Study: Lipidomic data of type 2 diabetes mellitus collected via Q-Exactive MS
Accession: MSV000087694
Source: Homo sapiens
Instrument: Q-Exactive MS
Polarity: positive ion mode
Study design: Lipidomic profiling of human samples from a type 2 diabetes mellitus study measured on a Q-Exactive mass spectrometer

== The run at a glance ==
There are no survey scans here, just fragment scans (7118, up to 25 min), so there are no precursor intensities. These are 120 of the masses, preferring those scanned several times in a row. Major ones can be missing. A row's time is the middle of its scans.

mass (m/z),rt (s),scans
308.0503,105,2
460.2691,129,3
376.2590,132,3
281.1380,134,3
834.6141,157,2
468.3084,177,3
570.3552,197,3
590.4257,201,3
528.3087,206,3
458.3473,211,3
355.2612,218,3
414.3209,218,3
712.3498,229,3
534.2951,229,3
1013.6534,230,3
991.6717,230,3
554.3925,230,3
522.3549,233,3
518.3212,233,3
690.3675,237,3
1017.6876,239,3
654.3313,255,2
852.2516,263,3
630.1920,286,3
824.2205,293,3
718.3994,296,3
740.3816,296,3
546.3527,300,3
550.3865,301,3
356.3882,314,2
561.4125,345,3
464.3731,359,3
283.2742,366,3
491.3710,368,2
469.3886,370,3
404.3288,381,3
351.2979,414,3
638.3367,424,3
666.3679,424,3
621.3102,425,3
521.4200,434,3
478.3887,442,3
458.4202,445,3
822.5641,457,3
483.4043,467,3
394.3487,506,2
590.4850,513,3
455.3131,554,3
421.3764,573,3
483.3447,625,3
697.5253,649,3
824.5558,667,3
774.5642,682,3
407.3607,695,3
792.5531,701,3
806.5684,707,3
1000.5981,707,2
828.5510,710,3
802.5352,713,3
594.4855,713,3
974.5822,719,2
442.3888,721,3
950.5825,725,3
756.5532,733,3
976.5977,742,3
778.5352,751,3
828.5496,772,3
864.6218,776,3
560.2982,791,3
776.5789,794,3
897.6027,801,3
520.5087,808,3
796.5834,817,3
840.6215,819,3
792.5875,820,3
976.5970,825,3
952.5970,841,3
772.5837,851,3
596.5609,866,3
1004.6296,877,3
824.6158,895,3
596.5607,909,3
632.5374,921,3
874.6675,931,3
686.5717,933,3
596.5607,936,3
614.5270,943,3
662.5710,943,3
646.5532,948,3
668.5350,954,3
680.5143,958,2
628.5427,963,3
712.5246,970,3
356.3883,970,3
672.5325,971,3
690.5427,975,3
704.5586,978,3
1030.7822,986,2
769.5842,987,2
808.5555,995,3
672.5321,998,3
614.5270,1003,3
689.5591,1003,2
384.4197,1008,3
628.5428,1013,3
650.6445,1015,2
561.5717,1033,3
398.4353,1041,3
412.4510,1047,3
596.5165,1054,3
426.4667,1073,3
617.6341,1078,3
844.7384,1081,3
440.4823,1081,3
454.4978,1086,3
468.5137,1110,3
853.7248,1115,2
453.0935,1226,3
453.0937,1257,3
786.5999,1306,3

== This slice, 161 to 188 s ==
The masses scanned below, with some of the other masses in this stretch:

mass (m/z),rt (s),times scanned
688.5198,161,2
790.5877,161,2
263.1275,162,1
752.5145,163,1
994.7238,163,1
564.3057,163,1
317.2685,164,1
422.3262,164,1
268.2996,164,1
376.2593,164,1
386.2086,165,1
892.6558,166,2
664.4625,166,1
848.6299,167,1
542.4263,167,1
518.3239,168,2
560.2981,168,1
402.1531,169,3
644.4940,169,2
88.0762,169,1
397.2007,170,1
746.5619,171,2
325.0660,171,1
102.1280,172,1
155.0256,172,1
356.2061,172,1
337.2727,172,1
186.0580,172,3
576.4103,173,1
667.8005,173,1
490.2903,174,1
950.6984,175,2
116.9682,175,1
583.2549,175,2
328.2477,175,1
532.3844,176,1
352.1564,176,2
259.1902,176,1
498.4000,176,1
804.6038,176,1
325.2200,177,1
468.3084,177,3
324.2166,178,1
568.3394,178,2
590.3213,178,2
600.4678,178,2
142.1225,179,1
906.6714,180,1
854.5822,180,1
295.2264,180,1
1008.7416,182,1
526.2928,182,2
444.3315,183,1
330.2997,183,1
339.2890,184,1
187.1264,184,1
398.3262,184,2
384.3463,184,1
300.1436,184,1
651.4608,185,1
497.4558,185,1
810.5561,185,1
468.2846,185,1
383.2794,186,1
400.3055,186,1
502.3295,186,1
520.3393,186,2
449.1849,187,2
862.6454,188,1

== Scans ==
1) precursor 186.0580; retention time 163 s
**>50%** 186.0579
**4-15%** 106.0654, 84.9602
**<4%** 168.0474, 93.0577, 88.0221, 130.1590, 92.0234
Ion formula probably C8H12NO2S+.
Peaks:
  88.0221 C3H6NS+ loss of C5H6O2
  93.0577 C6H7N+•
  106.0654 C7H8N+ loss of CH4O2S
  168.0474 C8H10NOS+ loss of H2O
  186.0579 C8H12NO2S+ (precursor)

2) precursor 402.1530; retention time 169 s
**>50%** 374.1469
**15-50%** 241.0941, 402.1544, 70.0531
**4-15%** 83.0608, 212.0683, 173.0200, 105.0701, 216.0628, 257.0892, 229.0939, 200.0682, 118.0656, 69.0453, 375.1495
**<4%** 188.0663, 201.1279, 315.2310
By mass alone: 105.0701 C8H9+, 83.0608 C4H7N2+. Tentative formulas, best first: C15H22ClN9NaO+, score 0.39.

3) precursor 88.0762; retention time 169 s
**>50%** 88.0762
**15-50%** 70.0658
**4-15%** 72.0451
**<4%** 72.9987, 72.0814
Likely formula C4H9NO ([M+H]+, ion C4H10NO+).
Peaks:
  70.0658 C4H8N+ loss of H2O
  72.0451 C3H6NO+ loss of CH4
  88.0762 C4H10NO+ (precursor)

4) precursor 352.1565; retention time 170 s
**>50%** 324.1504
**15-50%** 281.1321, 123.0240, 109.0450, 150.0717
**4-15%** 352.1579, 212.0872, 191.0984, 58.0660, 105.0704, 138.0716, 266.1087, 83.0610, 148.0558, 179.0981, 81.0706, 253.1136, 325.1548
By mass alone: 105.0704 C8H9+, 83.0610 C4H7N2+, 81.0706 C6H9+.

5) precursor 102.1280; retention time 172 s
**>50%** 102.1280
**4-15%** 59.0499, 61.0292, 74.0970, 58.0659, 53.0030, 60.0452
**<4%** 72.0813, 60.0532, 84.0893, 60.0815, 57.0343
Ion formula probably C6H16N+.

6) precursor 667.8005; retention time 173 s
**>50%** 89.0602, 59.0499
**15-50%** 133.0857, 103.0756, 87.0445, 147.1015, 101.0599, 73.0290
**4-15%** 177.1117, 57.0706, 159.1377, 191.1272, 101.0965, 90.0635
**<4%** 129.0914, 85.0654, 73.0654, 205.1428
By mass alone: 147.1015 C7H15O3+, 103.0756 C5H11O2+, 101.0599 C5H9O2+, 89.0602 C4H9O2+, 87.0445 C4H7O2+, 73.0290 C3H5O2+.

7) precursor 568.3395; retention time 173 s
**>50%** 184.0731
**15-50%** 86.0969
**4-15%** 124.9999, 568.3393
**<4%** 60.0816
Probably LPC 22:6, C30H50NO7P, as [M+H]+.
Peaks:
  86.0969 C5H12N+
  124.9999 C2H6O4P+
  184.0731 C5H15NO4P+
  568.3393 C30H51NO7P+ (precursor)

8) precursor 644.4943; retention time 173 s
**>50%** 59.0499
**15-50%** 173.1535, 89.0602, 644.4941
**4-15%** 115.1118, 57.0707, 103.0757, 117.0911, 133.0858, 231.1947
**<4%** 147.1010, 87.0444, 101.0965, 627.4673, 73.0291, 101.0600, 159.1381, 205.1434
Likely formula C32H66O11 ([M+NH4]+, ion C32H70NO11+). Class: Organooxygen compounds.
Peaks:
  57.0707 C4H9+
  59.0499 C3H7O+
  89.0602 C4H9O2+
  103.0757 C5H11O2+
  115.1118 C7H15O+
  117.0911 C6H13O2+
  133.0858 C6H13O3+
  173.1535 C10H21O2+
  644.4941 C32H70NO11+ (precursor)

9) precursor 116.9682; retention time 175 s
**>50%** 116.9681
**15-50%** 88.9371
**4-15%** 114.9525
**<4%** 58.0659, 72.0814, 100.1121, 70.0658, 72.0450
Likely inorganic or metal-containing ion.

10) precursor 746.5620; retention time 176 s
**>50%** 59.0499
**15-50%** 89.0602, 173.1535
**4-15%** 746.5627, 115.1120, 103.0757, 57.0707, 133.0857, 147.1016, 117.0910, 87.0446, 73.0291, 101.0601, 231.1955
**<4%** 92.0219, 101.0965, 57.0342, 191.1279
Likely formula C37H76O13 ([M+NH4]+, ion C37H80NO13+). Class: Organooxygen compounds.
Peaks:
  57.0707 C4H9+
  59.0499 C3H7O+
  73.0291 C3H5O2+
  87.0446 C4H7O2+
  89.0602 C4H9O2+
  101.0601 C5H9O2+
  103.0757 C5H11O2+
  115.1120 C7H15O+
  117.0910 C6H13O2+
  133.0857 C6H13O3+
  147.1016 C7H15O3+
  173.1535 C10H21O2+
  231.1955 C13H27O3+
  746.5627 C37H80NO13+ (precursor)

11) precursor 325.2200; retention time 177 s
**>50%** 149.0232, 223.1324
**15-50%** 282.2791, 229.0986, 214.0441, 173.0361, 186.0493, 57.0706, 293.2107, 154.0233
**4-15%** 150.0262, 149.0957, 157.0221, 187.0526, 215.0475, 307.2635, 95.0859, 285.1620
Ion formula probably C18H30NO4+. The selected precursor is its M+1 isotope peak.

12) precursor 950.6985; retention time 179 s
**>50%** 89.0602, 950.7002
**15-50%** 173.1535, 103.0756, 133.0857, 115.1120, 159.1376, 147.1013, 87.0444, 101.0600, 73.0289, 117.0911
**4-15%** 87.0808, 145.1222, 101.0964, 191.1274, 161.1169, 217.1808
Likely formula C47H96O17 ([M+NH4]+, ion C47H100NO17+). Class: Organooxygen compounds.
Peaks:
  73.0289 C3H5O2+
  87.0444 C4H7O2+
  87.0808 C5H11O+
  89.0602 C4H9O2+
  101.0600 C5H9O2+
  101.0964 C6H13O+
  103.0756 C5H11O2+
  115.1120 C7H15O+
  117.0911 C6H13O2+
  133.0857 C6H13O3+
  145.1222 C8H17O2+
  147.1013 C7H15O3+
  159.1376 C9H19O2+
  161.1169 C8H17O3+
  173.1535 C10H21O2+
  191.1274 C9H19O4+
  217.1808 C12H25O3+
  950.7002 C47H100NO17+ (precursor)

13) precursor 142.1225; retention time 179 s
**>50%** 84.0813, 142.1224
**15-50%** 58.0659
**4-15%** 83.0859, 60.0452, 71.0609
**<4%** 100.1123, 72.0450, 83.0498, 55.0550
Likely formula C8H15NO ([M+H]+, ion C8H16NO+).
Peaks:
  58.0659 C3H8N+ loss of C5H8O
  60.0452 C2H6NO+ loss of C6H10
  83.0859 C6H11+ loss of C2H5NO
  84.0813 C5H10N+ loss of C3H6O
  142.1224 C8H16NO+ (precursor)

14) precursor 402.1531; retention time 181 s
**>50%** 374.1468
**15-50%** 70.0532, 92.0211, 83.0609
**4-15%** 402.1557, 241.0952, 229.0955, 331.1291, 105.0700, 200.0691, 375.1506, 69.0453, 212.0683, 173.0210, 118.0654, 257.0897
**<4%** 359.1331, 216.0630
By mass alone: 105.0700 C8H9+, 83.0609 C4H7N2+, 69.0453 C3H5N2+. Tentative formulas, best first: C15H22ClN9NaO+, score 0.35.

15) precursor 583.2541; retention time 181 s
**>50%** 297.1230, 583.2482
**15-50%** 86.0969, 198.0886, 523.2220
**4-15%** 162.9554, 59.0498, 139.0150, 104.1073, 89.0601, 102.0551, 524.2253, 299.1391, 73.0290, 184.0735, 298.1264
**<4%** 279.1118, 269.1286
By mass alone: 104.1073 C5H14NO+, 102.0551 C4H8NO2+, 89.0601 C4H9O2+, 86.0969 C5H12N+, 59.0498 C3H7O+.

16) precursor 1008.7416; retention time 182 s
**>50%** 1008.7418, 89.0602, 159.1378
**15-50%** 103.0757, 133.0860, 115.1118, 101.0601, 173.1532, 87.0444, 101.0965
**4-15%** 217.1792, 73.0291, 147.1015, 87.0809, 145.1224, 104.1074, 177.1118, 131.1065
By mass alone: 147.1015 C7H15O3+, 145.1224 C8H17O2+, 133.0860 C6H13O3+, 131.1065 C7H15O2+, 115.1118 C7H15O+, 104.1074 C5H14NO+, 103.0757 C5H11O2+, 101.0965 C6H13O+, 101.0601 C5H9O2+, 89.0602 C4H9O2+, 87.0809 C5H11O+, 87.0444 C4H7O2+, 73.0291 C3H5O2+.

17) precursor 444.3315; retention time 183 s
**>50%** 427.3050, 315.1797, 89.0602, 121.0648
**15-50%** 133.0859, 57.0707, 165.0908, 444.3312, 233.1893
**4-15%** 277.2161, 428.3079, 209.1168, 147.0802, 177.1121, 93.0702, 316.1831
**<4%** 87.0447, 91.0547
Ion formula C24H46NO6+; adduct and structure open. Class: Benzene and substituted derivatives.
Peaks:
  57.0707 C4H9+
  93.0702 C7H9+
  121.0648 C8H9O+
  147.0802 C10H11O+
  165.0908 C10H13O2+
  209.1168 C12H17O3+
  444.3312 C24H46NO6+ (precursor)

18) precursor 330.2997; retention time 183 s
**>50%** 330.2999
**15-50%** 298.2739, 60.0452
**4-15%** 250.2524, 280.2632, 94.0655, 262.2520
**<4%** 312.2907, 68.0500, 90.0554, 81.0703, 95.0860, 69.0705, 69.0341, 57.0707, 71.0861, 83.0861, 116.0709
Likely formula C19H39NO3 ([M+H]+, ion C19H40NO3+).

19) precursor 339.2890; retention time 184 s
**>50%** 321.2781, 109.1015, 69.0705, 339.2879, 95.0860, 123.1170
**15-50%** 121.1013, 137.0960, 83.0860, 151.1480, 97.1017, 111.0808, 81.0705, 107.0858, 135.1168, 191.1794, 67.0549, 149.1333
By mass alone: 151.1480 C11H19+, 149.1333 C11H17+, 137.0960 C9H13O+, 135.1168 C10H15+, 123.1170 C9H15+, 121.1013 C9H13+, 111.0808 C7H11O+, 109.1015 C8H13+, 107.0858 C8H11+, 97.1017 C7H13+, 95.0860 C7H11+, 83.0860 C6H11+, 81.0705 C6H9+, 69.0705 C5H9+, 67.0549 C5H7+.

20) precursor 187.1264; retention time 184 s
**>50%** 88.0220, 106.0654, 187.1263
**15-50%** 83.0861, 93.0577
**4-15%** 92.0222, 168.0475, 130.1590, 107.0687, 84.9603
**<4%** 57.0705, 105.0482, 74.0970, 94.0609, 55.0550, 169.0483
[M+H]+ of C9H18N2S; a weak lead is 3-cyclohexyl-1,1-dimethylthiourea, CN(C)C(=S)NC1CCCCC1 or something close to it.
Structure candidates for C9H18N2S [M+H]+, most likely first:
  3-cyclohexyl-1,1-dimethylthiourea, CN(C)C(=S)NC1CCCCC1 (0.36)
  not listed (0.64)
Peaks:
  83.0861 C6H11+ loss of C3H8N2S
  88.0220 C3H6NS+ loss of C6H13N
  93.0577 C6H7N+•
  187.1263 C9H19N2S+ (precursor)

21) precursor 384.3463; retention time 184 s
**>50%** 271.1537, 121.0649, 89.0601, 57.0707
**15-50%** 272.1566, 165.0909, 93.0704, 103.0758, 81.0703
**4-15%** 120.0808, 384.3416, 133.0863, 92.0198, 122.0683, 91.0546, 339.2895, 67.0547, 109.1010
By mass alone: 133.0863 C6H13O3+, 121.0649 C8H9O+, 120.0808 C8H10N+, 109.1010 C8H13+, 103.0758 C5H11O2+, 93.0704 C7H9+, 91.0546 C7H7+, 89.0601 C4H9O2+, 81.0703 C6H9+, 67.0547 C5H7+.

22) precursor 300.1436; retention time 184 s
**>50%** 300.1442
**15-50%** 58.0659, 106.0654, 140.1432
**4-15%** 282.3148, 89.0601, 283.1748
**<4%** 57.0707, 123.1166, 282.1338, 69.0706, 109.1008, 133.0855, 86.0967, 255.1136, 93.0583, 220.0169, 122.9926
Neutral losses: H2O to 282.1338. By mass alone: 106.0654 C7H8N+, 89.0601 C4H9O2+, 86.0967 C5H12N+.

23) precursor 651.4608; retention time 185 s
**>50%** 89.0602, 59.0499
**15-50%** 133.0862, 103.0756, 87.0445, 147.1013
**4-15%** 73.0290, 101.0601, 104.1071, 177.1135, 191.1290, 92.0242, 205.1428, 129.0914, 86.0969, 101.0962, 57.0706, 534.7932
By mass alone: 133.0862 C6H13O3+, 129.0914 C7H13O2+, 104.1071 C5H14NO+, 103.0756 C5H11O2+, 101.0962 C6H13O+, 101.0601 C5H9O2+, 92.0242 C4H2N3+, 89.0602 C4H9O2+, 87.0445 C4H7O2+, 86.0969 C5H12N+, 73.0290 C3H5O2+.

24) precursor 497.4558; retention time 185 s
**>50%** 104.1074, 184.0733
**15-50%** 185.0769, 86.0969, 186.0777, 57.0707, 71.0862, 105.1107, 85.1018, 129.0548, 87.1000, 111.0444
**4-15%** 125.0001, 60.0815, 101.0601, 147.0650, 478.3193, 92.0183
By mass alone: 129.0548 C6H9O3+, 111.0444 C6H7O2+, 104.1074 C5H14NO+, 101.0601 C5H9O2+, 86.0969 C5H12N+, 85.1018 C6H13+, 71.0862 C5H11+.

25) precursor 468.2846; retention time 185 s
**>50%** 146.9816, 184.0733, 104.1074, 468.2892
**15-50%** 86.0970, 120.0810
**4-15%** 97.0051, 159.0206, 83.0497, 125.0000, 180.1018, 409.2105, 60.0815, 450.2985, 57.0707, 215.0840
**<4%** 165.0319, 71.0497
By mass alone: 120.0810 C8H10N+, 104.1074 C5H14NO+, 86.0970 C5H12N+, 83.0497 C5H7O+.

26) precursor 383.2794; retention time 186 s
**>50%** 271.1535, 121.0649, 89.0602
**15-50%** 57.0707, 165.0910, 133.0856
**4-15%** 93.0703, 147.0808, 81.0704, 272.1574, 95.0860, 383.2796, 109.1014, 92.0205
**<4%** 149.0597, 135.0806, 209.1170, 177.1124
Ion formula C22H39O5+; adduct and structure open. Class: Benzene and substituted derivatives.
Peaks:
  57.0707 C4H9+
  81.0704 C6H9+
  93.0703 C7H9+
  95.0860 C7H11+
  109.1014 C8H13+
  121.0649 C8H9O+
  147.0808 C10H11O+
  165.0910 C10H13O2+
  383.2796 C22H39O5+ (precursor)

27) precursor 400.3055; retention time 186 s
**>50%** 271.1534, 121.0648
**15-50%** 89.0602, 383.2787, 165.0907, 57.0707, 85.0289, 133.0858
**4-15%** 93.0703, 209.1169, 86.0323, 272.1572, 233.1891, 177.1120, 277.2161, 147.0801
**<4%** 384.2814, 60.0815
Ion formula C22H42NO5+; adduct and structure open. Class: Benzene and substituted derivatives.
Peaks:
  57.0707 C4H9+
  85.0289 C4H5O2+
  93.0703 C7H9+
  121.0648 C8H9O+
  147.0801 C10H11O+
  165.0907 C10H13O2+
  209.1169 C12H17O3+

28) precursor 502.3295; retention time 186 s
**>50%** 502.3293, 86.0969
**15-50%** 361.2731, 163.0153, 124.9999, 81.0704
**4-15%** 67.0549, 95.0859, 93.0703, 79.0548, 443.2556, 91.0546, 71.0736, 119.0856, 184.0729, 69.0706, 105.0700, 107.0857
Ion formula probably C26H49NO6P+. Class: Glycerophospholipids.
Peaks:
  67.0549 C5H7+
  69.0706 C5H9+
  79.0548 C6H7+
  81.0704 C6H9+
  86.0969 C5H12N+
  91.0546 C7H7+
  93.0703 C7H9+
  95.0859 C7H11+
  105.0700 C8H9+
  107.0857 C8H11+
  119.0856 C9H11+
  124.9999 C2H6O4P+
  163.0153 C5H8O4P+
  184.0729 C5H15NO4P+
  443.2556 C23H40O6P+ loss of C3H9N
  502.3293 C26H49NO6P+ (precursor)

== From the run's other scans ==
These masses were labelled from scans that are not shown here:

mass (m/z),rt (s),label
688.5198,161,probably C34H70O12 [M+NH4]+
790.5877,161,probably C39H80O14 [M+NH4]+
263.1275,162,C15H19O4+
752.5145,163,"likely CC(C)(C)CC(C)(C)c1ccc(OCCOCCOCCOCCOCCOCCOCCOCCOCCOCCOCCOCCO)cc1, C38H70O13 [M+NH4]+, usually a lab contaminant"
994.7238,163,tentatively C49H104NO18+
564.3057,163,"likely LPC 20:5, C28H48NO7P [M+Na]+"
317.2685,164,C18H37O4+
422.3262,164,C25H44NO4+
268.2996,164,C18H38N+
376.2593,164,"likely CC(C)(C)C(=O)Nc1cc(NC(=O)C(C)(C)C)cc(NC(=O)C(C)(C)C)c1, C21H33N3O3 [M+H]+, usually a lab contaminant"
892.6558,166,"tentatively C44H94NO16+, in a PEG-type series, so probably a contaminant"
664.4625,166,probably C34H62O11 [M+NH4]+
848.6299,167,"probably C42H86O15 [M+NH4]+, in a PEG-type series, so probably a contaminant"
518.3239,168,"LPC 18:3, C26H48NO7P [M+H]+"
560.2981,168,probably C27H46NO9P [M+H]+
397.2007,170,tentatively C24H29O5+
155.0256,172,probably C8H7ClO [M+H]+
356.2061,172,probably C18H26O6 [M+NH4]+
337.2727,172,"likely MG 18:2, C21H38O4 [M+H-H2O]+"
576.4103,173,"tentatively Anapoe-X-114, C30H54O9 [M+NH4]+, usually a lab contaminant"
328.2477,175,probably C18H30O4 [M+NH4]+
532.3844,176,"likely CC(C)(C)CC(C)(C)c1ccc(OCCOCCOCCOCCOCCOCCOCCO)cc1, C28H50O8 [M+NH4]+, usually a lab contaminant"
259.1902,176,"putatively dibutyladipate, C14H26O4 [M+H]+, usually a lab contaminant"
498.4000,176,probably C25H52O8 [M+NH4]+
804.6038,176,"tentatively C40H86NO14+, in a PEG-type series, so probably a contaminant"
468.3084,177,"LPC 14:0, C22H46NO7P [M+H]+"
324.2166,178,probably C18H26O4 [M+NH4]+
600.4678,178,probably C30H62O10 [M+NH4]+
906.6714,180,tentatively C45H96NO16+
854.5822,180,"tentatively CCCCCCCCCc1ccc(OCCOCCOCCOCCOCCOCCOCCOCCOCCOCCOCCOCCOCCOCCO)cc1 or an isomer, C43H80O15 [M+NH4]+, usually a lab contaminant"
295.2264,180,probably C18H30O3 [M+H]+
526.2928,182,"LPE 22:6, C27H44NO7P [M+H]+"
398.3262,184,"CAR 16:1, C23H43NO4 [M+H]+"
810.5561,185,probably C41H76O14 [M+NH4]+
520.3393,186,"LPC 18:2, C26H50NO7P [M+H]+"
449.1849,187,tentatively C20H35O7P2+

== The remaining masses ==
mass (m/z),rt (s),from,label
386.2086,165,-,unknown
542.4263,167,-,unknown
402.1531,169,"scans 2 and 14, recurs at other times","unknown (perhaps background, or a peak's tail)"
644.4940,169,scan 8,probably C32H66O11 [M+NH4]+
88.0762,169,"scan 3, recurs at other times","probably C4H9NO [M+H]+ (perhaps background, or a peak's tail)"
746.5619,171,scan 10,probably C37H76O13 [M+NH4]+
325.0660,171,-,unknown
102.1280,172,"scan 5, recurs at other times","tentatively C6H16N+ (perhaps background, or a peak's tail)"
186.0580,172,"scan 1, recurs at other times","tentatively C8H12NO2S+ (perhaps background, or a peak's tail)"
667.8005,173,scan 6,unknown
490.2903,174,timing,probably [M+Na]+ of the molecule that gives 468.3084 (LPC 14:0)
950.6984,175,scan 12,probably C47H96O17 [M+NH4]+
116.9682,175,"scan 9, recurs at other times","probably an inorganic or metal-containing ion (perhaps background, or a peak's tail)"
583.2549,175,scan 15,unknown
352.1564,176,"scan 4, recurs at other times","unknown (perhaps background, or a peak's tail)"
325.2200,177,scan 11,perhaps an isotope peak of C18H30NO4+
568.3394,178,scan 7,"likely LPC 22:6, C30H50NO7P [M+H]+"
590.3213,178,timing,probably [M+Na]+ of the molecule that gives 568.3394 (likely LPC 22:6)
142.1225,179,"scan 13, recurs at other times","probably C8H15NO [M+H]+ (perhaps background, or a peak's tail)"
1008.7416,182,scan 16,unknown
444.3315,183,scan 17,C24H46NO6+
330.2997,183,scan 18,probably C19H39NO3 [M+H]+
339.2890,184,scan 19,unknown
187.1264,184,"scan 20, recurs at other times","tentatively 3-cyclohexyl-1,1-dimethylthiourea or an isomer, C9H18N2S [M+H]+ (perhaps background, or a peak's tail)"
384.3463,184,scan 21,unknown
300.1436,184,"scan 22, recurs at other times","unknown (perhaps background, or a peak's tail)"
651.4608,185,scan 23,unknown
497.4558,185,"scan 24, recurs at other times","unknown (perhaps background, or a peak's tail)"
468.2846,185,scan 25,unknown
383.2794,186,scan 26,C22H39O5+
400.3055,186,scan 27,C22H42NO5+
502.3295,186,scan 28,tentatively C26H49NO6P+
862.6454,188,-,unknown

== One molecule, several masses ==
- At 177 s, 2 masses probably come from one molecule, LPC 14:0 (C22H46NO7P): 468.3084 [M+H]+ and 490.2903 [M+Na]+.
- At 178 s, 2 masses probably come from one molecule, likely LPC 22:6 (C30H50NO7P): 568.3394 [M+H]+ and 590.3213 [M+Na]+.